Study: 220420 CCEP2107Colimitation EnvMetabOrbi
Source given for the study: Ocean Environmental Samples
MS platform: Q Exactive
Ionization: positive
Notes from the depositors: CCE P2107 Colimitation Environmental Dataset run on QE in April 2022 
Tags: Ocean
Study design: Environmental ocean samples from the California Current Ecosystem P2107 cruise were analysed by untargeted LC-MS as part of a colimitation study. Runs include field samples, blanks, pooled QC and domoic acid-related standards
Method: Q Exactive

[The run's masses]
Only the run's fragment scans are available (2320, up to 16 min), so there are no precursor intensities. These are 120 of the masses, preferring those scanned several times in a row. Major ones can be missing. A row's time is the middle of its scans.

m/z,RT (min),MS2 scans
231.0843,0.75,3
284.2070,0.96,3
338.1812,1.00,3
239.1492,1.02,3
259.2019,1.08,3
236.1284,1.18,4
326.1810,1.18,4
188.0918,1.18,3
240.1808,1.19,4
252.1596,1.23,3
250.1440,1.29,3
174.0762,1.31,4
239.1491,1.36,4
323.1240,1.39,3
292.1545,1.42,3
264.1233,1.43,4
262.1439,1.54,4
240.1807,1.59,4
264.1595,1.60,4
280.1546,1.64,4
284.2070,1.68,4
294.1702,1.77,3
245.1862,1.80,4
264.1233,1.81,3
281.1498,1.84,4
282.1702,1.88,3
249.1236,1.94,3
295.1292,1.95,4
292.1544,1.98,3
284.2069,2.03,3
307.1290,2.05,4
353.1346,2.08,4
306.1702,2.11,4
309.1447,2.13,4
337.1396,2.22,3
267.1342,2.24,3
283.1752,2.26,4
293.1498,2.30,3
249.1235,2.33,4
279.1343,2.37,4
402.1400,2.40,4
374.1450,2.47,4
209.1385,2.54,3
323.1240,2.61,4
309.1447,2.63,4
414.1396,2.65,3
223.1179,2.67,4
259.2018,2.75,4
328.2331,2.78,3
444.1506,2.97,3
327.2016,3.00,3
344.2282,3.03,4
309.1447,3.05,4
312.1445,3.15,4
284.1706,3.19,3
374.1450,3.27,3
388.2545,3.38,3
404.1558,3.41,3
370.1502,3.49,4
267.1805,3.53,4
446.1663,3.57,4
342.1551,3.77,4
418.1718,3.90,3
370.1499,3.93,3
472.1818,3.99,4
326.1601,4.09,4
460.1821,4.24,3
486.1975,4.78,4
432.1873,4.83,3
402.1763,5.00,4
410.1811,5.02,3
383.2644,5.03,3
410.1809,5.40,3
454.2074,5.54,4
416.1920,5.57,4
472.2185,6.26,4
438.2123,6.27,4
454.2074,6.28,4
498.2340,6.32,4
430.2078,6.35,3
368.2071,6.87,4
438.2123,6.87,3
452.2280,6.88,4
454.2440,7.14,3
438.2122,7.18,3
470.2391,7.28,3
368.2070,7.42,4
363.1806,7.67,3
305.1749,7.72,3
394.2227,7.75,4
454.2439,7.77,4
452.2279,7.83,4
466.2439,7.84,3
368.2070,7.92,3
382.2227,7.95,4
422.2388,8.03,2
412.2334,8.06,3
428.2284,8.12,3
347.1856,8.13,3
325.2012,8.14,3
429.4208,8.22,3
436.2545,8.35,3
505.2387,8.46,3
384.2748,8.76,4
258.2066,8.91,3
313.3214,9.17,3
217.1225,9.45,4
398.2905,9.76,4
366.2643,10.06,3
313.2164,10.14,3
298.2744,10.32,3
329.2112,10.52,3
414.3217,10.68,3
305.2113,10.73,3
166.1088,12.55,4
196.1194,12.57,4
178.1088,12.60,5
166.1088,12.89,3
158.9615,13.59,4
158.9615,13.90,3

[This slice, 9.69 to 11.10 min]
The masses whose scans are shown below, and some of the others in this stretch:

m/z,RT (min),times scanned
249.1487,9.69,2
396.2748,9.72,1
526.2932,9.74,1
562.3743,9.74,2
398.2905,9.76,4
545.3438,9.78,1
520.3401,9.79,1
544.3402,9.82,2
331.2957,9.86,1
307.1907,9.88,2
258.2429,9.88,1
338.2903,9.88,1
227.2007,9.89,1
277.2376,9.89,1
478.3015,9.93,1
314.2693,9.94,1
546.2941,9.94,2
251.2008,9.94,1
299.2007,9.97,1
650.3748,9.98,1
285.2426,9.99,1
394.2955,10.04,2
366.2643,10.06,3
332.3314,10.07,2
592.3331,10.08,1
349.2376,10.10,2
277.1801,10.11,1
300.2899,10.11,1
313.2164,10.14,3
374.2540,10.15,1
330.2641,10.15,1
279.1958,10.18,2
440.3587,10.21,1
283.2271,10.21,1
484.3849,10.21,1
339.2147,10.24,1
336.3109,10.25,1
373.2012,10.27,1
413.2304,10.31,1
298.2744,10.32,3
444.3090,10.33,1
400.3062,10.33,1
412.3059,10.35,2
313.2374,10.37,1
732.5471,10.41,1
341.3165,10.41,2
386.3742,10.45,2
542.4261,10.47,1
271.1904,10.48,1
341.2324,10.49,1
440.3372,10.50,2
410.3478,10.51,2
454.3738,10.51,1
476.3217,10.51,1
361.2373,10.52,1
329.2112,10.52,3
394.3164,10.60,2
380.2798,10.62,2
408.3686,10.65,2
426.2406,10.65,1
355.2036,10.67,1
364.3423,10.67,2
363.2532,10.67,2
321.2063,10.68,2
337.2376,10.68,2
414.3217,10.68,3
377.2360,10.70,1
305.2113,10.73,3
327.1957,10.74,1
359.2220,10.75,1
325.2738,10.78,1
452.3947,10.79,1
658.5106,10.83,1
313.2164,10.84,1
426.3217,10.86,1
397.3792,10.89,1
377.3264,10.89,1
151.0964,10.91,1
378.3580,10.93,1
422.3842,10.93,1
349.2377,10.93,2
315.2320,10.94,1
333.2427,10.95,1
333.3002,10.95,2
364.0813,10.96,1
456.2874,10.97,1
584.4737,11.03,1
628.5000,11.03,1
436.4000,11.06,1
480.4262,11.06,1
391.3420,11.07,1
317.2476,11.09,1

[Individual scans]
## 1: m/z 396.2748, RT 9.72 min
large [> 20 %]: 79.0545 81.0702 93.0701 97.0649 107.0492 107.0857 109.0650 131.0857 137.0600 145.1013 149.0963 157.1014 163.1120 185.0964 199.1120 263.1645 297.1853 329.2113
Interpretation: The ion is C22H38NO5+.
Peak assignments:
- 79.0545 C6H7+
- 81.0702 C6H9+
- 93.0701 C7H9+
- 97.0649 C6H9O+
- 107.0492 C7H7O+
- 107.0857 C8H11+
- 109.0650 C7H9O+
- 131.0857 C10H11+
- 137.0600 C8H9O2+
- 145.1013 C11H13+
- 149.0963 C10H13O+
- 157.1014 C12H13+
- 163.1120 C11H15O+
- 185.0964 C13H13O+
- 199.1120 C14H15O+
- 263.1645 C16H23O3+ (C6H15NO2 lost)
- 297.1853 C20H25O2+
- 329.2113 C21H29O3+

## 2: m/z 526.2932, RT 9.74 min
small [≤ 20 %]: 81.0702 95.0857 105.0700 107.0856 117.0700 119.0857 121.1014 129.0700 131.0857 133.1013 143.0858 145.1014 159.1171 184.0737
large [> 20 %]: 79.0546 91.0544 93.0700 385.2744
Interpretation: LPE 22:6, C27H44NO7P, [M+H]+; lysophosphatidylethanolamine by its class-specific fragments.
Peak assignments:
- 79.0546 C6H7+
- 81.0702 C6H9+
- 91.0544 C7H7+
- 93.0700 C7H9+
- 95.0857 C7H11+
- 105.0700 C8H9+
- 107.0856 C8H11+
- 117.0700 C9H9+
- 119.0857 C9H11+
- 121.1014 C9H13+
- 129.0700 C10H9+
- 131.0857 C10H11+
- 133.1013 C10H13+
- 143.0858 C11H11+
- 145.1014 C11H13+
- 159.1171 C12H15+
- 385.2744 C25H37O3+ (C2H8NO4P lost)

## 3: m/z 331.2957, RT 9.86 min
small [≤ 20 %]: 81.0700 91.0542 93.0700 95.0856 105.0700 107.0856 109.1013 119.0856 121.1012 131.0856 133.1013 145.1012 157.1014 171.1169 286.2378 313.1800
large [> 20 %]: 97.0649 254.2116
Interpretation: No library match. Tentative formulas, best first: C18H39N2O3+, score 0.52. Assuming C18H39N2O3+: peaks explained: 286.2378 C16H32NO3+, 254.2116 C15H28NO2+, 171.1169 C13H15+, 157.1014 C12H13+, 145.1012 C11H13+, 133.1013 C10H13+, 131.0856 C10H11+, 121.1012 C9H13+, 119.0856 C9H11+, 109.1013 C8H13+, 107.0856 C8H11+, 105.0700 C8H9+, 97.0649 C6H9O+, 95.0856 C7H11+, 93.0700 C7H9+, 91.0542 C7H7+, 81.0700 C6H9+. Mass differences fit C2H7N to 286.2378.

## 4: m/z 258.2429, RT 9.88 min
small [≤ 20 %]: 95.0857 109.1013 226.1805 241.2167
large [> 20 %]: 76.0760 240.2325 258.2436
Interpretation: Putatively Lauric isopropanolamide (C15H31NO2, [M+H]+): O=C(CCCCCCCCCCC)NCC(C)O Chain isomers are possible.
Peak assignments:
- 76.0760 C3H10NO+ (C12H22O lost)
- 95.0857 C7H11+
- 109.1013 C8H13+
- 240.2325 C15H30NO+ (H2O lost)
- 241.2167 C15H29O2+ (NH3 lost)
- 258.2436 precursor

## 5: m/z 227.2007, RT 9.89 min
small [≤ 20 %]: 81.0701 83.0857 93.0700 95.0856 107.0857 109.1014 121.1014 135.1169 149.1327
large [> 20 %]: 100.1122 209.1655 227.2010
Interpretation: Likely formula C14H26O2 ([M+H]+, ion C14H27O2+). Much of the strong signal is not assigned to this ion.

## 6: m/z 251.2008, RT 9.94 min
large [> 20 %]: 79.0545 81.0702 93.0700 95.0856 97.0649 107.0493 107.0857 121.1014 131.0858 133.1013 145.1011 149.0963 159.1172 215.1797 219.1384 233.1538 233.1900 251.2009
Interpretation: The ion is C16H27O2+.
Peak assignments:
- 79.0545 C6H7+ (C10H20O2 lost)
- 81.0702 C6H9+ (C10H18O2 lost)
- 93.0700 C7H9+ (C9H18O2 lost)
- 95.0856 C7H11+ (C9H16O2 lost)
- 97.0649 C6H9O+ (C10H18O lost)
- 107.0493 C7H7O+ (C9H20O lost)
- 107.0857 C8H11+ (C8H16O2 lost)
- 121.1014 C9H13+ (C7H14O2 lost)
- 131.0858 C10H11+
- 133.1013 C10H13+ (C6H14O2 lost)
- 149.0963 C10H13O+ (C6H14O lost)
- 215.1797 C16H23+ (2 H2O lost)
- 233.1900 C16H25O+ (H2O lost)
- 251.2009 precursor

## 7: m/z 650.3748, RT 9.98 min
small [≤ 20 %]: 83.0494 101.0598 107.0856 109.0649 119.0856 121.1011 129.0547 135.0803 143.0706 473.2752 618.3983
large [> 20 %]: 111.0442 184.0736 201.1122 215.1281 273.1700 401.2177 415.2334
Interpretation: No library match. Tentative formulas, best first: C31H56NO13+, score 0.81. Top candidate: [M+NH4]+ of C31H52O13. Assuming C31H56NO13+: peaks explained: 473.2752 C24H41O9+, 415.2334 C21H35O8+, 401.2177 C20H33O8+, 273.1700 C14H25O5+, 215.1281 C11H19O4+, 201.1122 C10H17O4+, 143.0706 C7H11O3+, 135.0803 C9H11O+, 129.0547 C6H9O3+, 121.1011 C9H13+, 119.0856 C9H11+, 111.0442 C6H7O2+, 109.0649 C7H9O+, 107.0856 C8H11+, 101.0598 C5H9O2+, 83.0494 C5H7O+.

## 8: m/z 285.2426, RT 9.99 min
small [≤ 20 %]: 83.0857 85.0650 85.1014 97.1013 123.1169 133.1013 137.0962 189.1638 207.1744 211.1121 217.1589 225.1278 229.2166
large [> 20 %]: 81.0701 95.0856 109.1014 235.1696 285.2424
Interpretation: The ion is C17H33O3+.
Peak assignments:
- 81.0701 C6H9+
- 83.0857 C6H11+
- 85.0650 C5H9O+
- 85.1014 C6H13+
- 95.0856 C7H11+ (C10H22O3 lost)
- 97.1013 C7H13+ (C10H20O3 lost)
- 109.1014 C8H13+ (C9H20O3 lost)
- 123.1169 C9H15+ (C8H18O3 lost)
- 133.1013 C10H13+
- 137.0962 C9H13O+
- 189.1638 C14H21+
- 207.1744 C14H23O+
- 229.2166 C14H29O2+ (C3H4O lost)
- 285.2424 precursor

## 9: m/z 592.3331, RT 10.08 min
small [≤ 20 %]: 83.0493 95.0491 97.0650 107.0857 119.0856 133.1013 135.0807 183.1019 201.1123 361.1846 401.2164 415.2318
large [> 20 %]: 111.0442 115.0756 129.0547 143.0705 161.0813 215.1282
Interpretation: Likely formula C28H46O12 ([M+NH4]+, ion C28H50NO12+).
Peak assignments:
- 83.0493 C5H7O+
- 95.0491 C6H7O+
- 97.0650 C6H9O+
- 107.0857 C8H11+
- 111.0442 C6H7O2+
- 115.0756 C6H11O2+
- 119.0856 C9H11+
- 129.0547 C6H9O3+
- 133.1013 C10H13+
- 135.0807 C9H11O+
- 143.0705 C7H11O3+
- 161.0813 C7H13O4+
- 183.1019 C10H15O3+
- 201.1123 C10H17O4+
- 215.1282 C11H19O4+
- 401.2164 C20H33O8+ (C8H17NO4 lost)

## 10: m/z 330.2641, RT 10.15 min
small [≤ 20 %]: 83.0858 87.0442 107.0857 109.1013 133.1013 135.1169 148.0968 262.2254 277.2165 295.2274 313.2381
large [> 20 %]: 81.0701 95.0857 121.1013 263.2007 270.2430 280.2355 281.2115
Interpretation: The ion is C18H36NO4+.
Peak assignments:
- 81.0701 C6H9+
- 83.0858 C6H11+
- 87.0442 C4H7O2+
- 95.0857 C7H11+
- 107.0857 C8H11+
- 109.1013 C8H13+
- 121.1013 C9H13+
- 133.1013 C10H13+
- 135.1169 C10H15+
- 263.2007 C17H27O2+
- 270.2430 C16H32NO2+ (C2H4O2 lost)
- 277.2165 C18H29O2+ (2 H2O + NH3 lost)
- 281.2115 C17H29O3+
- 295.2274 C18H31O3+ (H2O + NH3 lost)
- 313.2381 C18H33O4+ (NH3 lost)

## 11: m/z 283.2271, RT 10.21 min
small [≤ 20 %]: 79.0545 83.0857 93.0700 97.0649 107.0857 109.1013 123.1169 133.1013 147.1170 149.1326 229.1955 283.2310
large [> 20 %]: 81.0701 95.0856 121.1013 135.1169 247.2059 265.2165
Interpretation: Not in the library, but it fragments like FA 18:2;O offset by -14.0157 = -CH2. (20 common, 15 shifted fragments) Likely C17H30O3, observed as [M+H]+. Likely change: one CH2 fewer (demethylated form or lower homolog). The formula is firmer than the structure.
Peak assignments:
- 79.0545 C6H7+
- 81.0701 C6H9+
- 83.0857 C6H11+
- 93.0700 C7H9+ (C10H22O3 lost)
- 95.0856 C7H11+ (C10H20O3 lost)
- 97.0649 C6H9O+ (C11H22O2 lost)
- 107.0857 C8H11+ (C9H20O3 lost)
- 109.1013 C8H13+ (C9H18O3 lost)
- 121.1013 C9H13+ (C8H18O3 lost)
- 123.1169 C9H15+ (C8H16O3 lost)
- 133.1013 C10H13+
- 135.1169 C10H15+ (C7H16O3 lost)
- 147.1170 C11H15+
- 149.1326 C11H17+ (C6H14O3 lost)
- 229.1955 C17H25+ (3 H2O lost)
- 247.2059 C17H27O+ (2 H2O lost)
- 265.2165 C17H29O2+ (H2O lost)

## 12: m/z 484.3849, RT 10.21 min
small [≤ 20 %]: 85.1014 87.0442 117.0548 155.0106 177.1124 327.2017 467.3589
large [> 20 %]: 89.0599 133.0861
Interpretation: Likely formula C24H50O8 ([M+NH4]+, ion C24H54NO8+).
Peak assignments:
- 85.1014 C6H13+
- 87.0442 C4H7O2+
- 89.0599 C4H9O2+
- 117.0548 C5H9O3+
- 133.0861 C6H13O3+
- 177.1124 C8H17O4+
- 327.2017 C14H31O8+ (C10H23N lost)
- 467.3589 C24H51O8+ (NH3 lost)
Ranked candidates for C24H50O8 [M+NH4]+:
- CCCCCCCCCCOCCOCCOCCOCCOCCOCCOCCO: 0.50
- none of these: 0.50

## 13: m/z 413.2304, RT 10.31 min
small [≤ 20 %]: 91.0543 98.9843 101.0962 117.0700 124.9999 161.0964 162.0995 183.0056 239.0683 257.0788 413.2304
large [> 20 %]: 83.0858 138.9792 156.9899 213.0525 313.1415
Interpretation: Likely formula C18H37O8P ([M+H]+, ion C18H38O8P+).
Peak assignments:
- 83.0858 C6H11+
- 91.0543 C7H7+
- 98.9843 H4O4P+
- 101.0962 C6H13O+
- 117.0700 C9H9+
- 124.9999 C2H6O4P+
- 138.9792 C2H4O5P+
- 156.9899 C2H6O6P+
- 161.0964 C11H13O+
- 183.0056 C4H8O6P+
- 213.0525 C6H14O6P+
- 239.0683 C8H16O6P+ (C10H22O2 lost)
- 257.0788 C8H18O7P+ (C10H20O lost)
- 313.1415 C12H26O7P+ (C6H12O lost)
- 413.2304 precursor
Ranked candidates for C18H37O8P [M+H]+:
- CCCCOCCOP(=O)(OCCOCCCC)OCC(=O)OCCCC (in silico): 0.17
- none of these: 0.83

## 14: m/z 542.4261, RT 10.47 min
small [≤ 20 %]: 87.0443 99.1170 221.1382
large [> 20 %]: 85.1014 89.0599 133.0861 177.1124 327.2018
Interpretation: Level 3: related to the [M+NH4]+ ion of Polidocanol, CCCCCCCCCCCCOCCOCCOCCOCCOCCOCCOCCOCCOCCO, with -C3H6O (-58.0419 Da). 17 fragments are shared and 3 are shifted. That gives C27H56O9 ([M+NH4]+). The formula is firmer than the structure.
Peak assignments:
- 85.1014 C6H13+
- 87.0443 C4H7O2+
- 89.0599 C4H9O2+
- 99.1170 C7H15+
- 133.0861 C6H13O3+
- 177.1124 C8H17O4+
- 221.1382 C10H21O5+
- 327.2018 C14H31O8+

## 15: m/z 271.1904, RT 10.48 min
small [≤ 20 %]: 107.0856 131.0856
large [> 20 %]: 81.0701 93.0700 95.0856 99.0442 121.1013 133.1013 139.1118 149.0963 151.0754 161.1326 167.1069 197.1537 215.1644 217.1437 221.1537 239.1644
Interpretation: The ion is C15H27O4+.
Peak assignments:
- 81.0701 C6H9+ (C9H18O4 lost)
- 93.0700 C7H9+ (C8H18O4 lost)
- 95.0856 C7H11+ (C8H16O4 lost)
- 99.0442 C5H7O2+ (C10H20O2 lost)
- 107.0856 C8H11+ (C7H16O4 lost)
- 121.1013 C9H13+ (C6H14O4 lost)
- 131.0856 C10H11+
- 133.1013 C10H13+
- 139.1118 C9H15O+ (C6H12O3 lost)
- 149.0963 C10H13O+
- 161.1326 C12H17+
- 167.1069 C10H15O2+ (C5H12O2 lost)
- 197.1537 C12H21O2+ (C3H6O2 lost)
- 215.1644 C12H23O3+ (C3H4O lost)
- 217.1437 C11H21O4+ (C4H6 lost)
- 221.1537 C14H21O2+
- 239.1644 C14H23O3+ (CH4O lost)

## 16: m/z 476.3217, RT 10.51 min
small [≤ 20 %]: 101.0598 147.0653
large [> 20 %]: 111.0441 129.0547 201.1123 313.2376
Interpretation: Tentatively 9-[6-(8-carboxyoctoxy)-6-oxohexanoyl]oxynonanoic acid, O=C(O)CCCCCCCCOC(=O)CCCCC(=O)OCCCCCCCCC(=O)O or a related isomer (C24H42O8, [M+NH4]+).
Peak assignments:
- 101.0598 C5H9O2+
- 111.0441 C6H7O2+
- 129.0547 C6H9O3+
- 147.0653 C6H11O4+
- 201.1123 C10H17O4+
- 313.2376 C18H33O4+ (C6H13NO4 lost)

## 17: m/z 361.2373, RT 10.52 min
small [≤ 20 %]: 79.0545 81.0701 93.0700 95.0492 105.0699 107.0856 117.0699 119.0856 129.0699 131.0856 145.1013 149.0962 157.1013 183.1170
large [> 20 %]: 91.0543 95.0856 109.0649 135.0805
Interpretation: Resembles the [M+H]+ spectrum of Canrenoic acid (CC12CCC(=O)C=C1C=CC1C2CCC2(C)C1CCC2(O)CCC(=O)O, m/z 359.2217); the precursor differs by +H2. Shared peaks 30, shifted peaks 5. Likely C22H32O4, observed as [M+H]+. Treat the relationship as a lead only.
Peak assignments:
- 79.0545 C6H7+
- 81.0701 C6H9+
- 91.0543 C7H7+
- 93.0700 C7H9+
- 95.0492 C6H7O+
- 95.0856 C7H11+
- 105.0699 C8H9+
- 107.0856 C8H11+
- 109.0649 C7H9O+
- 117.0699 C9H9+
- 119.0856 C9H11+
- 129.0699 C10H9+
- 131.0856 C10H11+
- 135.0805 C9H11O+
- 145.1013 C11H13+
- 149.0962 C10H13O+
- 157.1013 C12H13+
- 183.1170 C14H15+ (C8H18O4 lost)

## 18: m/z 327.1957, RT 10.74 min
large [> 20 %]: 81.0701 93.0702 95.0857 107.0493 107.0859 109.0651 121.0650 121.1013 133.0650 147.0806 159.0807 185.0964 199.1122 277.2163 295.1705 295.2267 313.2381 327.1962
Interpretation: The ion is C21H27O3+.
Peak assignments:
- 81.0701 C6H9+
- 93.0702 C7H9+
- 95.0857 C7H11+
- 107.0493 C7H7O+
- 107.0859 C8H11+
- 109.0651 C7H9O+
- 121.0650 C8H9O+
- 121.1013 C9H13+
- 133.0650 C9H9O+ (C12H18O2 lost)
- 147.0806 C10H11O+ (C11H16O2 lost)
- 159.0807 C11H11O+ (C10H16O2 lost)
- 185.0964 C13H13O+ (C8H14O2 lost)
- 199.1122 C14H15O+ (C7H12O2 lost)
- 295.1705 C20H23O2+ (CH4O lost)
- 327.1962 precursor

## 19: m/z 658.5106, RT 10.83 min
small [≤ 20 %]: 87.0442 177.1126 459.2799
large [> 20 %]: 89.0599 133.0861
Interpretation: Likely formula C33H68O11 ([M+NH4]+, ion C33H72NO11+).
Peak assignments:
- 87.0442 C4H7O2+
- 89.0599 C4H9O2+
- 133.0861 C6H13O3+
- 177.1126 C8H17O4+
- 459.2799 C20H43O11+ (C13H29N lost)
Ranked candidates for C33H68O11 [M+NH4]+:
- C13-Alcohol-10-ethoxylate, CCCCCCCCCCCCCOCCOCCOCCOCCOCCOCCOCCOCCOCCOCCO: 0.23
- CCCCCCCCCCCC(C)OCCOCCOCCOCCOCCOCCOCCOCCOCCOCCO: 0.20
- CC(C)CCCCCCCCCCOCCOCCOCCOCCOCCOCCOCCOCCOCCOCCO: 0.05
- none of these: 0.52

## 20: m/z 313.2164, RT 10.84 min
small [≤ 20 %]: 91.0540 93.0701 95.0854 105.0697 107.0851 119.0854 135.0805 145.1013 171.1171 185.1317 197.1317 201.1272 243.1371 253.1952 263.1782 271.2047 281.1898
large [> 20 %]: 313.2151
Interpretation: The ion is C21H29O2+.
Peak assignments:
- 91.0540 C7H7+
- 93.0701 C7H9+
- 95.0854 C7H11+
- 105.0697 C8H9+
- 107.0851 C8H11+
- 119.0854 C9H11+ (C12H18O2 lost)
- 135.0805 C9H11O+ (C12H18O lost)
- 145.1013 C11H13+ (C10H16O2 lost)
- 171.1171 C13H15+ (C8H14O2 lost)
- 201.1272 C14H17O+ (C7H12O lost)
- 253.1952 C19H25+ (C2H4O2 lost)
- 281.1898 C20H25O+ (CH4O lost)
- 313.2151 precursor

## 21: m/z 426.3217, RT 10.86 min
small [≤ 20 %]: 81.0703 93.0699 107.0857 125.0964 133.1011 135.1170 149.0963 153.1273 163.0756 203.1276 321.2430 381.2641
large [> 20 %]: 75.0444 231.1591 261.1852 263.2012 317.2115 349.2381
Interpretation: Tentative composition C24H44NO5+.
Peak assignments:
- 75.0444 C3H7O2+
- 81.0703 C6H9+
- 93.0699 C7H9+
- 107.0857 C8H11+
- 125.0964 C8H13O+
- 133.1011 C10H13+
- 135.1170 C10H15+
- 149.0963 C10H13O+
- 153.1273 C10H17O+
- 163.0756 C10H11O2+
- 203.1276 C10H19O4+
- 231.1591 C12H23O4+ (C12H21NO lost)
- 263.2012 C17H27O2+ (C7H17NO3 lost)
- 321.2430 C20H33O3+ (C4H11NO2 lost)
- 349.2381 C21H33O4+
- 381.2641 C22H37O5+ (C2H7N lost)

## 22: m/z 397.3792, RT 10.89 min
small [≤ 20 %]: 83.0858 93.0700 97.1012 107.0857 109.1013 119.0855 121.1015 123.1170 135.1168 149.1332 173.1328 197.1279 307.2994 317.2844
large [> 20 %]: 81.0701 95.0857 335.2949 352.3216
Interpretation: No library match. Tentative formulas, best first: C24H49N2O2+, score 0.24. Mass differences fit C2H7N to 352.3216. Low-mass fragments fit 135.1168 C10H15+, 123.1170 C9H15+, 121.1015 C9H13+, 109.1013 C8H13+, 107.0857 C8H11+, 97.1012 C7H13+, 95.0857 C7H11+, 93.0700 C7H9+, 83.0858 C6H11+, 81.0701 C6H9+.

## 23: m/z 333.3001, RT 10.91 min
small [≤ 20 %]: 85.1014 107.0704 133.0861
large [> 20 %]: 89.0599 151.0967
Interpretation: Tentatively 2-[2-(2-tridecoxyethoxy)ethoxy]ethanol, CCCCCCCCCCCCCOCCOCCOCCO or a related isomer (C19H40O4, [M+H]+).
Peak assignments:
- 85.1014 C6H13+
- 107.0704 C4H11O3+
- 151.0967 C6H15O4+ (C13H26 lost)

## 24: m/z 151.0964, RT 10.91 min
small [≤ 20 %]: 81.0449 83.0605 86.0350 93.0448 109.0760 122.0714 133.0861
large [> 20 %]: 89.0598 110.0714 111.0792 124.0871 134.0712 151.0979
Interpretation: The ion is C6H15O4+. A better scan would help confirm this. Much of the strong signal is not assigned to this ion.

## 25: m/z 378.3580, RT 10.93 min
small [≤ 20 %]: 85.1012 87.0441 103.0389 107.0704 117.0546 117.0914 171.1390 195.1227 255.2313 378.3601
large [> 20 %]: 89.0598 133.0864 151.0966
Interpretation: Tentatively 2-[2-(2-pentadecoxyethoxy)ethoxy]ethanol, CCCCCCCCCCCCCCCOCCOCCOCCO or a related isomer (C21H44O4, [M+NH4]+).
Peak assignments:
- 85.1012 C6H13+
- 87.0441 C4H7O2+
- 103.0389 C4H7O3+
- 107.0704 C4H11O3+
- 117.0546 C5H9O3+
- 117.0914 C6H13O2+
- 151.0966 C6H15O4+
- 171.1390 C10H19O2+
- 378.3601 precursor

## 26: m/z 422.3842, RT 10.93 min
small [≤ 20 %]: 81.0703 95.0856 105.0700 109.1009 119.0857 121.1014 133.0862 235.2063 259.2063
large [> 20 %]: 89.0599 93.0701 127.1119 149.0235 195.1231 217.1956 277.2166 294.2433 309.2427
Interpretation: Likely formula C23H48O5 ([M+NH4]+, ion C23H52NO5+). A better scan would help confirm this.
Peak assignments:
- 81.0703 C6H9+
- 93.0701 C7H9+
- 95.0856 C7H11+
- 105.0700 C8H9+
- 109.1009 C8H13+
- 119.0857 C9H11+
- 121.1014 C9H13+
- 127.1119 C8H15O+
- 195.1231 C8H19O5+
- 217.1956 C16H25+
Ranked candidates for C23H48O5 [M+NH4]+:
- 2-[2-[2-(2-pentadecoxyethoxy)ethoxy]ethoxy]ethanol, CCCCCCCCCCCCCCCOCCOCCOCCOCCO: 0.39
- none of these: 0.61

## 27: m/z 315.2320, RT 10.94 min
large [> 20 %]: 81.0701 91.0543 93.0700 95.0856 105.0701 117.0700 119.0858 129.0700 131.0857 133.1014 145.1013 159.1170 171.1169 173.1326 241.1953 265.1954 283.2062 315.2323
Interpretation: A weak lead: FA 20:5;O methyl ester, C21H32O3, [M+H-H2O]+.
Peak assignments:
- 81.0701 C6H9+
- 91.0543 C7H7+
- 93.0700 C7H9+
- 95.0856 C7H11+
- 105.0701 C8H9+
- 117.0700 C9H9+ (C12H22O2 lost)
- 119.0858 C9H11+ (C12H20O2 lost)
- 129.0700 C10H9+ (C11H22O2 lost)
- 131.0857 C10H11+ (C11H20O2 lost)
- 133.1014 C10H13+ (C11H18O2 lost)
- 145.1013 C11H13+ (C10H18O2 lost)
- 159.1170 C12H15+ (C9H16O2 lost)
- 171.1169 C13H15+ (C8H16O2 lost)
- 173.1326 C13H17+ (C8H14O2 lost)
- 241.1953 C18H25+ (C3H6O2 lost)
- 265.1954 C20H25+
- 283.2062 C20H27O+ (CH4O lost)
- 315.2323 precursor

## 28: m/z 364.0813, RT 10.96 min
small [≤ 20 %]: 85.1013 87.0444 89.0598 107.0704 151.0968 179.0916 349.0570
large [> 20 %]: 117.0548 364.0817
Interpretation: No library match. Formula: undetermined. Low-mass fragments fit 151.0968 C6H15O4+, 117.0548 C5H9O3+, 107.0704 C4H11O3+, 89.0598 C4H9O2+, 87.0444 C4H7O2+, 85.1013 C6H13+.

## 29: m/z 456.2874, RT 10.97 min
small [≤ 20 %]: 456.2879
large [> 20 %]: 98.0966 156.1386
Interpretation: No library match. Formula: undetermined. Low-mass fragments fit 156.1386 C9H18NO+, 98.0966 C6H12N+.

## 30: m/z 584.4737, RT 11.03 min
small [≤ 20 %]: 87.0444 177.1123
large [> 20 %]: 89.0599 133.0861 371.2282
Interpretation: Tentatively CCCCCCCCCCCCCCOCCOCCOCCOCCOCCOCCOCCOCCO or a related isomer (C30H62O9, [M+NH4]+).
Peak assignments:
- 87.0444 C4H7O2+
- 89.0599 C4H9O2+
- 133.0861 C6H13O3+
- 177.1123 C8H17O4+
- 371.2282 C16H35O9+

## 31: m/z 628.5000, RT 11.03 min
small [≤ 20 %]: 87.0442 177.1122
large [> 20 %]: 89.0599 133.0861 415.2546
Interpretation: Tentatively CCCCCCCCCCCCCCOCCOCCOCCOCCOCCOCCOCCOCCOCCO or a related isomer (C32H66O10, [M+NH4]+).
Peak assignments:
- 87.0442 C4H7O2+
- 89.0599 C4H9O2+
- 133.0861 C6H13O3+
- 177.1122 C8H17O4+
- 415.2546 C18H39O10+

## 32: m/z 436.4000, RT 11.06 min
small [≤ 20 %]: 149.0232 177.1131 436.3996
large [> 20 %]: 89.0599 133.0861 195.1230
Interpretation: Tentatively 2-[2-[2-(2-hexadecoxyethoxy)ethoxy]ethoxy]ethanol, CCCCCCCCCCCCCCCCOCCOCCOCCOCCO or a related isomer (C24H50O5, [M+NH4]+).
Peak assignments:
- 195.1230 C8H19O5+
- 436.3996 precursor

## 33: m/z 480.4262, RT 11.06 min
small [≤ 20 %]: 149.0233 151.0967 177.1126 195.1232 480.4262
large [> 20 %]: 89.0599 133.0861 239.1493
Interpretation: Tentatively 2-[2-[2-[2-(2-hexadecoxyethoxy)ethoxy]ethoxy]ethoxy]ethanol, CCCCCCCCCCCCCCCCOCCOCCOCCOCCOCCO or a related isomer (C26H54O6, [M+NH4]+).
Peak assignments:
- 151.0967 C6H15O4+
- 195.1232 C8H19O5+
- 239.1493 C10H23O6+
- 480.4262 precursor

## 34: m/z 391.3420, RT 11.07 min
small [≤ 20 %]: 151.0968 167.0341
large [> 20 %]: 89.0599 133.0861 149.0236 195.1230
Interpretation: The ion is C22H47O5+.
Peak assignments:
- 151.0968 C6H15O4+
- 195.1230 C8H19O5+ (C14H28 lost)

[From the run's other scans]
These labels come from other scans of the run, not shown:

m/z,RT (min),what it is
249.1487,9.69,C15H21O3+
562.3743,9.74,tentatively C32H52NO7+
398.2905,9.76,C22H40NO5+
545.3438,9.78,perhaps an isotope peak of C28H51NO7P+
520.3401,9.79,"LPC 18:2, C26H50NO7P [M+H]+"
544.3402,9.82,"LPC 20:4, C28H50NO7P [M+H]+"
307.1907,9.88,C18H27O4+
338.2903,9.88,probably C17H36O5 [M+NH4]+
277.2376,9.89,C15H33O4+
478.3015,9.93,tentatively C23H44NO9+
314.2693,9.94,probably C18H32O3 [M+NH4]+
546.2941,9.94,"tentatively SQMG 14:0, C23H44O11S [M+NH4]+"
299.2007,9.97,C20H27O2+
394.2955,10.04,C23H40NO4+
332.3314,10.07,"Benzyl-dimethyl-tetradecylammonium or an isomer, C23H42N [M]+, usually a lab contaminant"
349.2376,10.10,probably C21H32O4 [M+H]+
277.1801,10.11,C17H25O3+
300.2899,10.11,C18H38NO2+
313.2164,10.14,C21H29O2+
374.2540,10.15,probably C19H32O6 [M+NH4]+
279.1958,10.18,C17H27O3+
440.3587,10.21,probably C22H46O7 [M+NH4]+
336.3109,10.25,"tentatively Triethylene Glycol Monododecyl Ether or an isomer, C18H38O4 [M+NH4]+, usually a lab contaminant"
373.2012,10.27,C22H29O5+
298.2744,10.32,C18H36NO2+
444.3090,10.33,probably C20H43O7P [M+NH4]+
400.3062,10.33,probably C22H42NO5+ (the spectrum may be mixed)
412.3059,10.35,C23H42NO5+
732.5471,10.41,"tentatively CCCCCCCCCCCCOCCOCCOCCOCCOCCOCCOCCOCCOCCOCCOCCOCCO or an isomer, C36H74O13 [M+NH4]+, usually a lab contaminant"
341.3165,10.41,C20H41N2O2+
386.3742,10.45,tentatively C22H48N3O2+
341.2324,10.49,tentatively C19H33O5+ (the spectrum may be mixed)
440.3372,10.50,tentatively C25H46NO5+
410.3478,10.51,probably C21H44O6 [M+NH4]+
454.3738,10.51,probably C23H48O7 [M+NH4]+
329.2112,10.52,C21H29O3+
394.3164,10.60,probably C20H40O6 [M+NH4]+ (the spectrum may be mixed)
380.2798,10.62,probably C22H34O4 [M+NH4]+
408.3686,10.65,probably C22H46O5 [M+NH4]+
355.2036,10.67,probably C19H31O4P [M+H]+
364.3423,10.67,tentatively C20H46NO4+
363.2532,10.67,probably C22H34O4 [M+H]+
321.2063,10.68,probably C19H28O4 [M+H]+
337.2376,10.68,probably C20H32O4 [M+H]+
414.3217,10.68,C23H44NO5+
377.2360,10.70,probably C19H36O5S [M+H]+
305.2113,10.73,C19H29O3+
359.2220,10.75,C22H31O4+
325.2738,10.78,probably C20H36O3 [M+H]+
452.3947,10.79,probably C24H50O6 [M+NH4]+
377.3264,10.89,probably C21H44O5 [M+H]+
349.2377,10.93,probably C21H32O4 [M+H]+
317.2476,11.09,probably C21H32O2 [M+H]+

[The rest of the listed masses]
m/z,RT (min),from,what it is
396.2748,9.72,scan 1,C22H38NO5+
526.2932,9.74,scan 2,"LPE 22:6, C27H44NO7P [M+H]+"
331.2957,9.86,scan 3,unknown
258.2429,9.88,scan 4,"putatively Lauric isopropanolamide or an isomer, C15H31NO2 [M+H]+"
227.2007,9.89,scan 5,probably C14H26O2 [M+H]+ (the spectrum may be mixed)
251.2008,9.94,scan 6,C16H27O2+
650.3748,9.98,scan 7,unknown
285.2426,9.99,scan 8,C17H33O3+
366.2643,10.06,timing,probably [M+NH4]+ of the molecule that gives 349.2376 (C21H32O4)
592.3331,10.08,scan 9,probably C28H46O12 [M+NH4]+
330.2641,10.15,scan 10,C18H36NO4+
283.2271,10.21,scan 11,probably C17H30O3 [M+H]+
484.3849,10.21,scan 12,probably C24H50O8 [M+NH4]+
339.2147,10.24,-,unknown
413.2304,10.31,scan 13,probably C18H37O8P [M+H]+
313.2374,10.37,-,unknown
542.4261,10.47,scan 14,probably C27H56O9 [M+NH4]+
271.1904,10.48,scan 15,C15H27O4+
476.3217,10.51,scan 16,"tentatively 9-[6-(8-carboxyoctoxy)-6-oxohexanoyl]oxynonanoic acid or an isomer, C24H42O8 [M+NH4]+, usually a lab contaminant"
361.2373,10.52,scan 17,probably C22H32O4 [M+H]+
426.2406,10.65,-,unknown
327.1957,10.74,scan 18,C21H27O3+
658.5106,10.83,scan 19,probably C33H68O11 [M+NH4]+
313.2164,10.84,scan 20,C21H29O2+
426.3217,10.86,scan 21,tentatively C24H44NO5+
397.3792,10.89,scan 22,unknown
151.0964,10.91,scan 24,probably C6H15O4+ (the spectrum may be mixed)
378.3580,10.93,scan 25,"tentatively 2-[2-(2-pentadecoxyethoxy)ethoxy]ethanol or an isomer, C21H44O4 [M+NH4]+, usually a lab contaminant"
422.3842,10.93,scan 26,probably C23H48O5 [M+NH4]+
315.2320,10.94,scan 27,"tentatively FA 20:5;O methyl ester, C21H32O3 [M+H-H2O]+"
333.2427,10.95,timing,probably [M+H]+ of the molecule that gives 315.2320 (tentatively FA 20:5;O methyl ester)
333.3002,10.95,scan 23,"tentatively 2-[2-(2-tridecoxyethoxy)ethoxy]ethanol or an isomer, C19H40O4 [M+H]+, usually a lab contaminant"
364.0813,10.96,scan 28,unknown
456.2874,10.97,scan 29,unknown
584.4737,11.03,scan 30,"tentatively CCCCCCCCCCCCCCOCCOCCOCCOCCOCCOCCOCCOCCO or an isomer, C30H62O9 [M+NH4]+, usually a lab contaminant"
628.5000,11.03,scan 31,"tentatively CCCCCCCCCCCCCCOCCOCCOCCOCCOCCOCCOCCOCCOCCO or an isomer, C32H66O10 [M+NH4]+, usually a lab contaminant"
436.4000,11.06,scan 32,"tentatively 2-[2-[2-(2-hexadecoxyethoxy)ethoxy]ethoxy]ethanol or an isomer, C24H50O5 [M+NH4]+, usually a lab contaminant"
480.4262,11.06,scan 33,"tentatively 2-[2-[2-[2-(2-hexadecoxyethoxy)ethoxy]ethoxy]ethoxy]ethanol or an isomer, C26H54O6 [M+NH4]+, usually a lab contaminant"
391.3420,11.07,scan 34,C22H47O5+

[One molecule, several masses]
- At 10.10 min, 2 masses probably come from one molecule, C21H32O4: 349.2376 [M+H]+ and 366.2643 [M+NH4]+.
- At 10.94 min, 2 masses probably come from one molecule, tentatively FA 20:5;O methyl ester (C21H32O3): 315.2320 [M+H-H2O]+ and 333.2427 [M+H]+.